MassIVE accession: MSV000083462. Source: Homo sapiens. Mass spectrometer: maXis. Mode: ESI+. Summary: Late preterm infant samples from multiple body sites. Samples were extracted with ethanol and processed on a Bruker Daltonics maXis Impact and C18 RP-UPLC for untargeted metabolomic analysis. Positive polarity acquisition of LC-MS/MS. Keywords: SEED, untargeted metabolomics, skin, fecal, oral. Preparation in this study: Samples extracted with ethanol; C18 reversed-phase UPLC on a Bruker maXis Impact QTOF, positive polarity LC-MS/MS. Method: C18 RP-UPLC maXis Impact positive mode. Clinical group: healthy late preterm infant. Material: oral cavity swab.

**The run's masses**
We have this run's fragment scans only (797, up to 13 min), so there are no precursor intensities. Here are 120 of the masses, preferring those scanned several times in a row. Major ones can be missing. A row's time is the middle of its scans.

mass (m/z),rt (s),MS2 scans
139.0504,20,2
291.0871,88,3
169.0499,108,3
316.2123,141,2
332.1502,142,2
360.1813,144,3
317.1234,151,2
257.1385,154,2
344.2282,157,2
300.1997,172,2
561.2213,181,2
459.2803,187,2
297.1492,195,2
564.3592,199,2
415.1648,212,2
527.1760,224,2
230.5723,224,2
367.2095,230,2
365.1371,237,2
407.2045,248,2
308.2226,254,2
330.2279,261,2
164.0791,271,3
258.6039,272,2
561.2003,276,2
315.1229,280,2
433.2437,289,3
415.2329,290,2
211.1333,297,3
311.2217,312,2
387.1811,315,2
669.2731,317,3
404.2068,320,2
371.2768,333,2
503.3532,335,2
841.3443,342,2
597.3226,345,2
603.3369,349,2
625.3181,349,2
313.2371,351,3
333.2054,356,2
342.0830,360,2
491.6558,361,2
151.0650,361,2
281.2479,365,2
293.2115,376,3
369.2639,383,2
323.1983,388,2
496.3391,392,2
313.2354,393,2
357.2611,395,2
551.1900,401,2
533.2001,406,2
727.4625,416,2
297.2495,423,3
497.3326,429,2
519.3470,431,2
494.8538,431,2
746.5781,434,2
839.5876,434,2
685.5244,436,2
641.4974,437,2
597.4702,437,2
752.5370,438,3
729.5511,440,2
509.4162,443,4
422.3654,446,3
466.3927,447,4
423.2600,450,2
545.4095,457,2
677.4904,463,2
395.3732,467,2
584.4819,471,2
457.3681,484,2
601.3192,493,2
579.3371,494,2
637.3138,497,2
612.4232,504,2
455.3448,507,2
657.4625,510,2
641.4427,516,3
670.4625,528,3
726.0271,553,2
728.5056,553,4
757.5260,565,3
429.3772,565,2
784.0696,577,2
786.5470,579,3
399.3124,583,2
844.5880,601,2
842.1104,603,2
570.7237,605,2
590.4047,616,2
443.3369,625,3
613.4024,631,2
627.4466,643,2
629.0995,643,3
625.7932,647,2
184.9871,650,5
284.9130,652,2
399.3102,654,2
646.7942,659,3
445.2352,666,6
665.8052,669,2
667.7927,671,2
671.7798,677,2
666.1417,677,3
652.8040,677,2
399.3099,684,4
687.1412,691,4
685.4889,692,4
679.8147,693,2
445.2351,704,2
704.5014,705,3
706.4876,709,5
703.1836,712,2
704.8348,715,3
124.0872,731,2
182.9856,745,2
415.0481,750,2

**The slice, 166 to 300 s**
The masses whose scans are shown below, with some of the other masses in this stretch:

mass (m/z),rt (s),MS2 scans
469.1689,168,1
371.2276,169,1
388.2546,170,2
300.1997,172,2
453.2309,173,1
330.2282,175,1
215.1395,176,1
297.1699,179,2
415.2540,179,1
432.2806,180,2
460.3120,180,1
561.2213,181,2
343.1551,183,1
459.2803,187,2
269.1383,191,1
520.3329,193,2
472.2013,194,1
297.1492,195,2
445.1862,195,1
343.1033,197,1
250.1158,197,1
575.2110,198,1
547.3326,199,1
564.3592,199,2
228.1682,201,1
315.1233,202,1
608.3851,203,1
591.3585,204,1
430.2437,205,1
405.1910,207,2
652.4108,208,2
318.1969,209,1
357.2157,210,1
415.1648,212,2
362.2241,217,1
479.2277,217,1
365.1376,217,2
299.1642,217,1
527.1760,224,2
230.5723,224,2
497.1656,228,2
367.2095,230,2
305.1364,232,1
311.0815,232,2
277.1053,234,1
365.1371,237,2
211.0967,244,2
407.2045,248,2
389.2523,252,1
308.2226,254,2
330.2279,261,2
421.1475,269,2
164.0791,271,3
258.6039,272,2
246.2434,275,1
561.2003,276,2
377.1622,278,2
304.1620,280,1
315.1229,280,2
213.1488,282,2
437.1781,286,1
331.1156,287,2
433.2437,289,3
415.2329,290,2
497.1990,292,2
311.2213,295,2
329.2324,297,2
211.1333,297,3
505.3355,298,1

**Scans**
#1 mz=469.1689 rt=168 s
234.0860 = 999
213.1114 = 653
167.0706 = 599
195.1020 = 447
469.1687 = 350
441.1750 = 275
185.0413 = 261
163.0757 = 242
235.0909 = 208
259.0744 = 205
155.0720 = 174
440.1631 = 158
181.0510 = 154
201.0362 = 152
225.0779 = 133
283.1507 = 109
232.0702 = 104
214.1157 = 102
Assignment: Likely formula C20H30O11 ([M+Na]+, ion C20H30NaO11+). This scan alone may not settle the call. (p = 0.85).
Fragment ions:
163.0757 C10H11O2+
167.0706 C9H11O3+
185.0413 C6H10NaO5+
195.1020 C11H15O3+
201.0362 C6H10NaO6+
213.1114 C11H17O4+
232.0702 C11H13NaO4+•
234.0860 C11H15NaO4+•
283.1507 C13H24NaO5+
440.1631 C19H29NaO10+•
441.1750 C19H30NaO10+ (CO lost)
469.1687 C20H30NaO11+ (precursor)
Possible structures for C20H30O11 [M+Na]+ (probability):
COc1cc(C=CCO)cc(OC)c1OC(CO)COC1OC(CO)C(O)C(O)C1O: 0.33
other: 0.67

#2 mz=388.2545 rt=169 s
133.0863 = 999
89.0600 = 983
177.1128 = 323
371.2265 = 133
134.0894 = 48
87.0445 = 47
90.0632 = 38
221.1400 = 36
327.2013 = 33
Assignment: [M+NH4]+ of C16H34O9, probably Octaethylene glycol, OCCOCCOCCOCCOCCOCCOCCOCCO. (p = 0.89). Likely class: Organooxygen compounds.
Fragment ions:
87.0445 C4H7O2+
89.0600 C4H9O2+
133.0863 C6H13O3+
177.1128 C8H17O4+
371.2265 C16H35O9+ (NH3 lost)
Possible structures for C16H34O9 [M+NH4]+ (probability):
Octaethylene glycol, OCCOCCOCCOCCOCCOCCOCCOCCO: 0.89
other: 0.11

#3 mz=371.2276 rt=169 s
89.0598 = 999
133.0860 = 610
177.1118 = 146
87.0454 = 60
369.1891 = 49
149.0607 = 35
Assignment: Elutes with scan 2, and the two masses fit one molecule, C16H34O9, as [M+NH4]+ there and [M+H]+ here. Best structure, with high confidence: Octaethylene glycol, OCCOCCOCCOCCOCCOCCOCCOCCO (C16H34O9, [M+H]+). (p = 0.91). Likely class: Organooxygen compounds.
Fragment ions:
89.0598 C4H9O2+
133.0860 C6H13O3+
177.1118 C8H17O4+
Possible structures for C16H34O9 [M+H]+ (probability):
Octaethylene glycol, OCCOCCOCCOCCOCCOCCOCCOCCO: 0.91
other: 0.09

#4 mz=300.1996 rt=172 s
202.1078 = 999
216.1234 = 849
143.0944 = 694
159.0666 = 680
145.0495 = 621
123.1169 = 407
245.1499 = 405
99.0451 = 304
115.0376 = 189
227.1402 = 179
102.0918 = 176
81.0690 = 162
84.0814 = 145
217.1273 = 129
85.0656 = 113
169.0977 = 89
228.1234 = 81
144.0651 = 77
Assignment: Fragments with one fitting formula: 123.1169 C9H15+, 102.0918 C5H12NO+, 99.0451 C5H7O2+, 85.0656 C5H9O+, 84.0814 C5H10N+.

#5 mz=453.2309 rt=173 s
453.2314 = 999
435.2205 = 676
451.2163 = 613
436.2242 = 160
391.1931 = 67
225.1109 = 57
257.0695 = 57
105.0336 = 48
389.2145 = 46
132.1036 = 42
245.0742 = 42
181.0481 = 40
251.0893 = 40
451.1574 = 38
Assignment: Ion formula probably C19H34N4NaO7+. Another ion of the same compound would help confirm this.

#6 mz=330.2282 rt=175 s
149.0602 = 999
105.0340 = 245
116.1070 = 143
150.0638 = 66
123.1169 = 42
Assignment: Ion formula probably C17H32NO5+. This spectrum alone may not be enough to confirm it. (p = 0.67).
Fragment ions:
105.0340 C7H5O+
123.1169 C9H15+
149.0602 C9H9O2+

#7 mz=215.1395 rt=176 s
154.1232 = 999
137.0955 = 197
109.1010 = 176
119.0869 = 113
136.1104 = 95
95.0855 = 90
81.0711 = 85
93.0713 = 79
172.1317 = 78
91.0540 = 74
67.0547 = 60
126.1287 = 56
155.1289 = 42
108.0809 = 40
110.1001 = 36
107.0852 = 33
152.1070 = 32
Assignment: Ion formula probably C10H19N2O3+. (p = 0.63).
Fragment ions:
67.0547 C5H7+
91.0540 C7H7+
95.0855 C7H11+
108.0809 C7H10N+
109.1010 C8H13+
126.1287 C8H16N+ (C2H3NO3 lost)
137.0955 C9H13O+ (CH6N2O2 lost)
154.1232 C9H16NO+ (CH3NO2 lost)
Possible structures for C10H18N2O3 [M+H]+ (probability):
2-[1-[(carbamoylamino)methyl]cyclohexyl]acetic acid, NC(=O)NCC1(CC(=O)O)CCCCC1: 0.23
other: 0.77

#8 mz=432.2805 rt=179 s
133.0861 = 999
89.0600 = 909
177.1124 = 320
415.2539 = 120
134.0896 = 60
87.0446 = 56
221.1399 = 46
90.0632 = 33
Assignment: [M+NH4]+ of C18H38O10, probably Nonaethylene glycol, OCCOCCOCCOCCOCCOCCOCCOCCOCCO. (p = 0.88). Likely class: Organooxygen compounds.
Fragment ions:
87.0446 C4H7O2+
89.0600 C4H9O2+
133.0861 C6H13O3+
177.1124 C8H17O4+
221.1399 C10H21O5+
415.2539 C18H39O10+ (NH3 lost)
Possible structures for C18H38O10 [M+NH4]+ (probability):
Nonaethylene glycol, OCCOCCOCCOCCOCCOCCOCCOCCOCCO: 0.88
other: 0.12

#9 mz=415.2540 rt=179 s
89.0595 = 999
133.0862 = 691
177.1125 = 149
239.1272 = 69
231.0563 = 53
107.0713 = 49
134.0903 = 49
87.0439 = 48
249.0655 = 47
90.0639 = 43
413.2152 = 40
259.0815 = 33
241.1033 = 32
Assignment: Appears at about the same time as scan 8, and together they fit one molecule, C18H38O10, as [M+NH4]+ there and [M+H]+ here. Best structure, with high confidence: Nonaethylene glycol, OCCOCCOCCOCCOCCOCCOCCOCCOCCO (C18H38O10, [M+H]+). (p = 0.90). Likely class: Organooxygen compounds.
Fragment ions:
87.0439 C4H7O2+
89.0595 C4H9O2+
107.0713 C4H11O3+
133.0862 C6H13O3+
177.1125 C8H17O4+
Possible structures for C18H38O10 [M+H]+ (probability):
Nonaethylene glycol, OCCOCCOCCOCCOCCOCCOCCOCCOCCO: 0.90
other: 0.10

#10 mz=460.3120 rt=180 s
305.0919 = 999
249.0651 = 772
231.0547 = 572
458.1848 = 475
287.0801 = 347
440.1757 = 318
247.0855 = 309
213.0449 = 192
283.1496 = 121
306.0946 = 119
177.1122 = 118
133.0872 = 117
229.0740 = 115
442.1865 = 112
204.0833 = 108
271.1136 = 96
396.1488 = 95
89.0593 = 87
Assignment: Ion formula probably C20H46NO10+. This scan alone may not settle the call. Much of the strong signal is not assigned to this ion.

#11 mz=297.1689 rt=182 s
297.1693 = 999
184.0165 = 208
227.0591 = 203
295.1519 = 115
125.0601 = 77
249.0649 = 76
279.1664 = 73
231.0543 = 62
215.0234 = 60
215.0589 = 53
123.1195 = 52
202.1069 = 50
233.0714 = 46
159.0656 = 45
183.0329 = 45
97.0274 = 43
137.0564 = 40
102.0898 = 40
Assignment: Ion formula probably C16H25O5+. This spectrum alone may not be enough to confirm it.

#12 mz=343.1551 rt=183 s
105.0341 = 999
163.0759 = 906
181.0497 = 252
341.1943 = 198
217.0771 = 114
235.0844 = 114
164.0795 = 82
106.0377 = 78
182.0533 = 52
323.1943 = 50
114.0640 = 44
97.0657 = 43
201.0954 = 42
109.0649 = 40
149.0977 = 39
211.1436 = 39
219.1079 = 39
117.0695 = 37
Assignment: [M+H]+ of C20H22O5; probably Di(propylene glycol) dibenzoate, CC(COCC(C)OC(=O)c1ccccc1)OC(=O)c1ccccc1 or a near isomer. (p = 0.71).
Fragment ions:
97.0657 C6H9O+
105.0341 C7H5O+
163.0759 C10H11O2+
181.0497 C9H9O4+
Possible structures for C20H22O5 [M+H]+ (probability):
Di(propylene glycol) dibenzoate, CC(COCC(C)OC(=O)c1ccccc1)OC(=O)c1ccccc1: 0.44
2-(2-benzoyloxypropoxy)propyl benzoate, CC(COC(=O)c1ccccc1)OCC(C)OC(=O)c1ccccc1: 0.14
3-(3-benzoyloxypropoxy)propyl benzoate, O=C(OCCCOCCCOC(=O)c1ccccc1)c1ccccc1: 0.11
3-(2-benzoyloxypropoxy)propyl benzoate, CC(COCCCOC(=O)c1ccccc1)OC(=O)c1ccccc1: 0.05
other: 0.26

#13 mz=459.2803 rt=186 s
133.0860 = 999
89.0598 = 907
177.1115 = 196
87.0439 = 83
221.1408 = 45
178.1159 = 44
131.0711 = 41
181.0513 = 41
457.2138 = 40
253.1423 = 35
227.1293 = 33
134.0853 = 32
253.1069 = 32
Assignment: [M+H]+ of C20H42O11, probably decaethylene glycol, OCCOCCOCCOCCOCCOCCOCCOCCOCCOCCO. (p = 0.89). Likely class: Organooxygen compounds.
Fragment ions:
87.0439 C4H7O2+
89.0598 C4H9O2+
131.0711 C6H11O3+
133.0860 C6H13O3+
177.1115 C8H17O4+
Possible structures for C20H42O11 [M+H]+ (probability):
decaethylene glycol, OCCOCCOCCOCCOCCOCCOCCOCCOCCOCCO: 0.89
other: 0.11

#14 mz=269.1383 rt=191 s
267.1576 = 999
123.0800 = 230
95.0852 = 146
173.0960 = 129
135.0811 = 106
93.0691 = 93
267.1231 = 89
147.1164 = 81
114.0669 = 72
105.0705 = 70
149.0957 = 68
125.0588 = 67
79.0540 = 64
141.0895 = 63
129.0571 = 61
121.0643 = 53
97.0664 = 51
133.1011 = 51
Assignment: Ion formula probably C14H21O5+. Much of the strong signal is not assigned to this ion.

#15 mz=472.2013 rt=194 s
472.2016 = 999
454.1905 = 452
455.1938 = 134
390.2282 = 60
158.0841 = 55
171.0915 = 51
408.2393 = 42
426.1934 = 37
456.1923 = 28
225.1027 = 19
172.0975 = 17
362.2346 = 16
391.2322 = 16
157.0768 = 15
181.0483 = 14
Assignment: Precursor loses H2O to 454.1905. Fragments with one fitting formula: 171.0915 C11H11N2+.

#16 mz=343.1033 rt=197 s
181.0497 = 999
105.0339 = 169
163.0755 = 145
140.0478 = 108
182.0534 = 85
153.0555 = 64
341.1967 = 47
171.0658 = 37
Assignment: Tentatively COc1cc(C(=O)OCC2OC(O)C(O)C(O)C2O)cc(OC)c1O or a related isomer (C15H20O10, [M+H-H2O]+). (p = 0.54). Likely class: Tannins.
Fragment ions:
105.0339 C7H5O+
140.0478 C7H8O3+•
153.0555 C8H9O3+
163.0755 C10H11O2+
181.0497 C9H9O4+

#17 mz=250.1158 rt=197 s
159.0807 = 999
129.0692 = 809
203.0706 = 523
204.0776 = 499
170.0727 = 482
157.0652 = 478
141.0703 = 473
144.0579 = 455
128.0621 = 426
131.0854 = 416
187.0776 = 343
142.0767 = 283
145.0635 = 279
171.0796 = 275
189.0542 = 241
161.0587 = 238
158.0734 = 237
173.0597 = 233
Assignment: The ion is C14H17O4+. The selected precursor is its M+1 isotope peak. (p = 0.95)

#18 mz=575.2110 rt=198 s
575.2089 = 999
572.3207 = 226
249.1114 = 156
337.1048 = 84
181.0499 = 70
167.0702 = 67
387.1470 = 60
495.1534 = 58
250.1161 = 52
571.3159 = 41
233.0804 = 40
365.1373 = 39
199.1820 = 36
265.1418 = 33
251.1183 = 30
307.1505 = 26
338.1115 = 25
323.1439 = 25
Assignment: The ion is C27H36NaO12+. (p = 0.97).
Fragment ions:
167.0702 C9H11O3+
181.0499 C9H9O4+
233.0804 C13H13O4+
307.1505 C15H24NaO5+
323.1439 C24H19O+
337.1048 C18H18NaO5+
338.1115 C18H19NaO5+•
365.1373 C20H22NaO5+
495.1534 C23H27O12+ (C4H9Na lost)
575.2089 C27H36NaO12+ (precursor)

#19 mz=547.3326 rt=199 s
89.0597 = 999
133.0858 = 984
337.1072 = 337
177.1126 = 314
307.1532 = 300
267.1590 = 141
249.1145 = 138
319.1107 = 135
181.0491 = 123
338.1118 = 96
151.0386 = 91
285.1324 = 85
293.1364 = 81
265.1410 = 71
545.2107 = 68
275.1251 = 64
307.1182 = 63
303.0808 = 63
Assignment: [M+H]+ of C24H50O13, probably dodecaethylene glycol, OCCOCCOCCOCCOCCOCCOCCOCCOCCOCCOCCOCCO. (p = 0.75). Likely class: Organooxygen compounds.
Fragment ions:
89.0597 C4H9O2+
133.0858 C6H13O3+
151.0386 C8H7O3+
177.1126 C8H17O4+
181.0491 C9H9O4+
267.1590 C15H23O4+
285.1324 C14H21O6+
Possible structures for C24H50O13 [M+H]+ (probability):
dodecaethylene glycol, OCCOCCOCCOCCOCCOCCOCCOCCOCCOCCOCCOCCO: 0.75
other: 0.25

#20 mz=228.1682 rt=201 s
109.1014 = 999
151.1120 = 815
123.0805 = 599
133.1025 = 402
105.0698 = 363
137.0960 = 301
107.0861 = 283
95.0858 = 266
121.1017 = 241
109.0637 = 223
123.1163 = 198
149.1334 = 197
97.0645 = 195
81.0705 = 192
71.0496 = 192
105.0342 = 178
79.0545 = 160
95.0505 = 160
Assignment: Likely formula C13H22O3 ([M+H]+, ion C13H23O3+). The selected precursor is its M+1 isotope peak. (p = 0.74)

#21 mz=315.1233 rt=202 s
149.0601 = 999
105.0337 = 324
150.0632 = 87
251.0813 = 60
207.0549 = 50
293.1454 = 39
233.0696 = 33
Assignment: Tentatively Diethylene glycol dibenzoate, O=C(OCCOCCOC(=O)c1ccccc1)c1ccccc1 or a related isomer (C18H18O5, [M+H]+). This scan alone may not settle the call. (p = 0.67).
Fragment ions:
105.0337 C7H5O+
149.0601 C9H9O2+
Possible structures for C18H18O5 [M+H]+ (probability):
Diethylene glycol dibenzoate, O=C(OCCOCCOC(=O)c1ccccc1)c1ccccc1: 0.32
COc1ccc2c(c1)OC1c3cc(OC)c(OC)cc3OCC21: 0.04
other: 0.64

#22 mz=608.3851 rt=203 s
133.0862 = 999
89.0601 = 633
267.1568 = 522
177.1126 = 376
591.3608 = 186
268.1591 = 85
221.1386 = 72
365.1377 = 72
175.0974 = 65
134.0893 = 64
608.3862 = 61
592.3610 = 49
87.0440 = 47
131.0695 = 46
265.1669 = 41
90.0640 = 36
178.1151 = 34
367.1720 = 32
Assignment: [M+NH4]+ of C26H54O14, probably HO-PEG13-OH, OCCOCCOCCOCCOCCOCCOCCOCCOCCOCCOCCOCCOCCO. (p = 0.72). Likely class: Organooxygen compounds.
Fragment ions:
87.0440 C4H7O2+
89.0601 C4H9O2+
131.0695 C6H11O3+
133.0862 C6H13O3+
175.0974 C8H15O4+
177.1126 C8H17O4+
221.1386 C10H21O5+
591.3608 C26H55O14+ (NH3 lost)
608.3862 C26H58NO14+ (precursor)
Possible structures for C26H54O14 [M+NH4]+ (probability):
HO-PEG13-OH, OCCOCCOCCOCCOCCOCCOCCOCCOCCOCCOCCOCCOCCO: 0.72
other: 0.28

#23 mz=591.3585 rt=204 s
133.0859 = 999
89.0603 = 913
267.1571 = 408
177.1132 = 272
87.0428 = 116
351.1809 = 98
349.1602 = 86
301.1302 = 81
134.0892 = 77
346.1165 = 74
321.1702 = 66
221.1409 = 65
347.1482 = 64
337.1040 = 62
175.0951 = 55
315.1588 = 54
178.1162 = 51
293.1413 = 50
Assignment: Comes out with scan 22, and the two masses fit one molecule, C26H54O14, as [M+NH4]+ there and [M+H]+ here. [M+H]+ of C26H54O14, probably HO-PEG13-OH, OCCOCCOCCOCCOCCOCCOCCOCCOCCOCCOCCOCCOCCO. (p = 0.75). Likely class: Organooxygen compounds.
Fragment ions:
89.0603 C4H9O2+
133.0859 C6H13O3+
177.1132 C8H17O4+
301.1302 C14H21O7+
315.1588 C19H23O4+
321.1702 C18H25O5+
Possible structures for C26H54O14 [M+H]+ (probability):
HO-PEG13-OH, OCCOCCOCCOCCOCCOCCOCCOCCOCCOCCOCCOCCOCCO: 0.75
other: 0.25

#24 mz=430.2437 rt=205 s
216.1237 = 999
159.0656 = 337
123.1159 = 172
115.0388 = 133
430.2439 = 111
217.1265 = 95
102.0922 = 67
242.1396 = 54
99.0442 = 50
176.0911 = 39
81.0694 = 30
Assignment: [M+H]+ of C21H35NO8, probably COC(=O)CCC(=O)OCCN1C(C)(C)CC(OC(=O)CCC(=O)OC)CC1(C)C. (p = 0.78). Likely class: Carboxylic acids and derivatives.
Fragment ions:
99.0442 C5H7O2+
102.0922 C5H12NO+
115.0388 C5H7O3+
123.1159 C9H15+
159.0656 C7H11O4+
216.1237 C10H18NO4+
242.1396 C12H20NO4+
430.2439 C21H36NO8+ (precursor)
Possible structures for C21H35NO8 [M+H]+ (probability):
COC(=O)CCC(=O)OCCN1C(C)(C)CC(OC(=O)CCC(=O)OC)CC1(C)C: 0.78
other: 0.22

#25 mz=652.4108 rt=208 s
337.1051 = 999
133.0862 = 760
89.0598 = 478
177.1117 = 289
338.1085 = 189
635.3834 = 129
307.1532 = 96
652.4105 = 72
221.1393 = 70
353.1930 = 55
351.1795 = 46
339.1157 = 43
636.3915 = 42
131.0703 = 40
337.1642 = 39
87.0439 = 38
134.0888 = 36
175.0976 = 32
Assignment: The ion is C28H62NO15+. (p = 0.98). Likely class: Organooxygen compounds.
Fragment ions:
89.0598 C4H9O2+
131.0703 C6H11O3+
133.0862 C6H13O3+
177.1117 C8H17O4+
221.1393 C10H21O5+
307.1532 C17H23O5+
351.1795 C19H27O6+
635.3834 C28H59O15+ (NH3 lost)
652.4105 C28H62NO15+ (precursor)

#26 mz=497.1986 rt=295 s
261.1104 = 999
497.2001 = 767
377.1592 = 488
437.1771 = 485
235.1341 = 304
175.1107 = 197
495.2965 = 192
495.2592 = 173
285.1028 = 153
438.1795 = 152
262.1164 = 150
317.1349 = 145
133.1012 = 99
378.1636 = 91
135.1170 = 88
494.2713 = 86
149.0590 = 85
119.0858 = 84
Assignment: Ion formula probably C22H34NaO11+. This scan alone may not settle the call. (p = 0.66).
Fragment ions:
119.0858 C9H11+
133.1012 C10H13+
135.1170 C10H15+
149.0590 C9H9O2+
175.1107 C12H15O+
235.1341 C14H19O3+
261.1104 C13H18NaO4+
317.1349 C16H22NaO5+
437.1771 C20H30NaO9+ (C2H4O2 lost)
497.2001 C22H34NaO11+ (precursor)

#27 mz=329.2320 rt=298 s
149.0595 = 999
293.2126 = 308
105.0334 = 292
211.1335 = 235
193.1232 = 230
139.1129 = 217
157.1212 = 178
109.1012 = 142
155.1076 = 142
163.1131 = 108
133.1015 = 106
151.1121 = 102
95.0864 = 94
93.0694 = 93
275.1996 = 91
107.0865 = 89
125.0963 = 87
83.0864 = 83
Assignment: A weak lead: FA 18:2;O3, C18H32O5, [M+H]+. (p = 0.58).
Fragment ions:
83.0864 C6H11+
93.0694 C7H9+
95.0864 C7H11+
105.0334 C7H5O+
107.0865 C8H11+
109.1012 C8H13+
125.0963 C8H13O+
133.1015 C10H13+
139.1129 C9H15O+
149.0595 C9H9O2+
151.1121 C10H15O+
155.1076 C9H15O2+
211.1335 C12H19O3+
275.1996 C18H27O2+ (3 H2O lost)
293.2126 C18H29O3+ (2 H2O lost)

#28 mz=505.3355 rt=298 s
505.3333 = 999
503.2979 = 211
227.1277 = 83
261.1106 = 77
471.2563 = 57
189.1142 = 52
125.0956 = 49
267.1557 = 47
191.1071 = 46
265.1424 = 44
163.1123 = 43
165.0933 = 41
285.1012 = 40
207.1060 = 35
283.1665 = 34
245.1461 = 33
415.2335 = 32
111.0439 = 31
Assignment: Fragments with one fitting formula: 163.1123 C11H15O+.

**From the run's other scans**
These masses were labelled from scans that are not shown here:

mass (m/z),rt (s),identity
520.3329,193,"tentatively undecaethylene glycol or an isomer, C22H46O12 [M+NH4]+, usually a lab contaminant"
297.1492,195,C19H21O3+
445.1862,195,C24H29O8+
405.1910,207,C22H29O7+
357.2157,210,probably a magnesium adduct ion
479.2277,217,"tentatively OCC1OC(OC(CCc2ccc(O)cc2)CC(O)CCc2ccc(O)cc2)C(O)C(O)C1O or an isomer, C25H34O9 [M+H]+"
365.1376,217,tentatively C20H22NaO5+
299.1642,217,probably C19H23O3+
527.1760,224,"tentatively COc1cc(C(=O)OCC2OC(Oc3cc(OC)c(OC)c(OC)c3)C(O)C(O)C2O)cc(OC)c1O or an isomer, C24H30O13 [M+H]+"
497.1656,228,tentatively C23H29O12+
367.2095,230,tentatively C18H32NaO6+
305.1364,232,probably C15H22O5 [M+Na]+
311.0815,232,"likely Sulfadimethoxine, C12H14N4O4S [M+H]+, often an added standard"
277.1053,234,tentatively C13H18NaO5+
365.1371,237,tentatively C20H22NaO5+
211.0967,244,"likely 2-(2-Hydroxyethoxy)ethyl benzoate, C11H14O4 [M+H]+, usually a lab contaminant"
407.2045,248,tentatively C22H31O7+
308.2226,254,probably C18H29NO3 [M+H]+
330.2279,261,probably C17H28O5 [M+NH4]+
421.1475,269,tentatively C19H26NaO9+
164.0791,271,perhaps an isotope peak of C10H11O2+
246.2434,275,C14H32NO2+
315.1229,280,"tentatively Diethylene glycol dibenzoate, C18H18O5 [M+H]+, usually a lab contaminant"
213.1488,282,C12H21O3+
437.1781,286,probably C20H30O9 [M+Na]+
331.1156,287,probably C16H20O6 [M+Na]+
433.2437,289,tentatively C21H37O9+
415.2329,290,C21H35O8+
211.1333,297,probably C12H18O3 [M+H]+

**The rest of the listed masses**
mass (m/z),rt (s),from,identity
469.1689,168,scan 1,probably C20H30O11 [M+Na]+
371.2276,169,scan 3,"Octaethylene glycol, C16H34O9 [M+H]+, usually a lab contaminant"
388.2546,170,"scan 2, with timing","probably [M+NH4]+ of the molecule that gives 371.2276 (Octaethylene glycol), usually a lab contaminant"
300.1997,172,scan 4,unknown
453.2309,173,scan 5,tentatively C19H34N4NaO7+
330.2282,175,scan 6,tentatively C17H32NO5+
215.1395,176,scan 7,tentatively C10H19N2O3+
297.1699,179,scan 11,tentatively C16H25O5+
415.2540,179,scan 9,"Nonaethylene glycol, C18H38O10 [M+H]+, usually a lab contaminant"
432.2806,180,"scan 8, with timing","probably [M+NH4]+ of the molecule that gives 415.2540 (Nonaethylene glycol), usually a lab contaminant"
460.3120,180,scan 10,tentatively C20H46NO10+ (the spectrum may be mixed)
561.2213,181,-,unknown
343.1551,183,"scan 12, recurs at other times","likely Di(propylene glycol) dibenzoate or an isomer, C20H22O5 [M+H]+, usually a lab contaminant (perhaps background, or a peak's tail)"
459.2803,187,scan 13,"likely decaethylene glycol, C20H42O11 [M+H]+, usually a lab contaminant"
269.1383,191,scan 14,tentatively C14H21O5+ (the spectrum may be mixed)
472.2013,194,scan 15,unknown
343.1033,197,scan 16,"tentatively COc1cc(C(=O)OCC2OC(O)C(O)C(O)C2O)cc(OC)c1O or an isomer, C15H20O10 [M+H-H2O]+"
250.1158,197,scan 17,perhaps an isotope peak of C14H17O4+
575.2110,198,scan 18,C27H36NaO12+
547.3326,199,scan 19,"likely dodecaethylene glycol, C24H50O13 [M+H]+, usually a lab contaminant"
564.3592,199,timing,"probably [M+NH4]+ of the molecule that gives 547.3326 (likely dodecaethylene glycol), usually a lab contaminant"
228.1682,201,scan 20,perhaps an isotope peak of C13H23O3+
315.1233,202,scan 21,"tentatively Diethylene glycol dibenzoate or an isomer, C18H18O5 [M+H]+, usually a lab contaminant"
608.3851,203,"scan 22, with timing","probably [M+NH4]+ of the molecule that gives 591.3585 (likely HO-PEG13-OH), usually a lab contaminant"
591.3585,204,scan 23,"likely HO-PEG13-OH, C26H54O14 [M+H]+, usually a lab contaminant"
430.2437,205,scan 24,"likely COC(=O)CCC(=O)OCCN1C(C)(C)CC(OC(=O)CCC(=O)OC)CC1(C)C, C21H35NO8 [M+H]+, usually a lab contaminant"
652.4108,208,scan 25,"C28H62NO15+, in a PEG-type series, so probably a contaminant"
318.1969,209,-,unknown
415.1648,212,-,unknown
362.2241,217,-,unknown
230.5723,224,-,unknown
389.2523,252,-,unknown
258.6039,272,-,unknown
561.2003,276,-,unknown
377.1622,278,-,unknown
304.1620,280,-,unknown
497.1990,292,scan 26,tentatively C22H34NaO11+
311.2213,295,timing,probably [M+H-H2O]+ of the molecule that gives 329.2324 (tentatively FA 18:2;O3)
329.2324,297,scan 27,"tentatively FA 18:2;O3, C18H32O5 [M+H]+"
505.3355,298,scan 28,unknown

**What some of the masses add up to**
- At 169 s, 2 masses probably come from one molecule, Octaethylene glycol (C16H34O9), usually a lab contaminant: 371.2276 [M+H]+ and 388.2546 [M+NH4]+.
- At 179 s, 2 masses probably come from one molecule, Nonaethylene glycol (C18H38O10), usually a lab contaminant: 415.2540 [M+H]+ and 432.2806 [M+NH4]+.
- At 199 s, 2 masses probably come from one molecule, likely dodecaethylene glycol (C24H50O13), usually a lab contaminant: 547.3326 [M+H]+ and 564.3592 [M+NH4]+.
- At 204 s, 2 masses probably come from one molecule, likely HO-PEG13-OH (C26H54O14), usually a lab contaminant: 591.3585 [M+H]+ and 608.3851 [M+NH4]+.
- At 297 s, 2 masses probably come from one molecule, tentatively FA 18:2;O3 (C18H32O5): 329.2324 [M+H]+ and 311.2213 [M+H-H2O]+.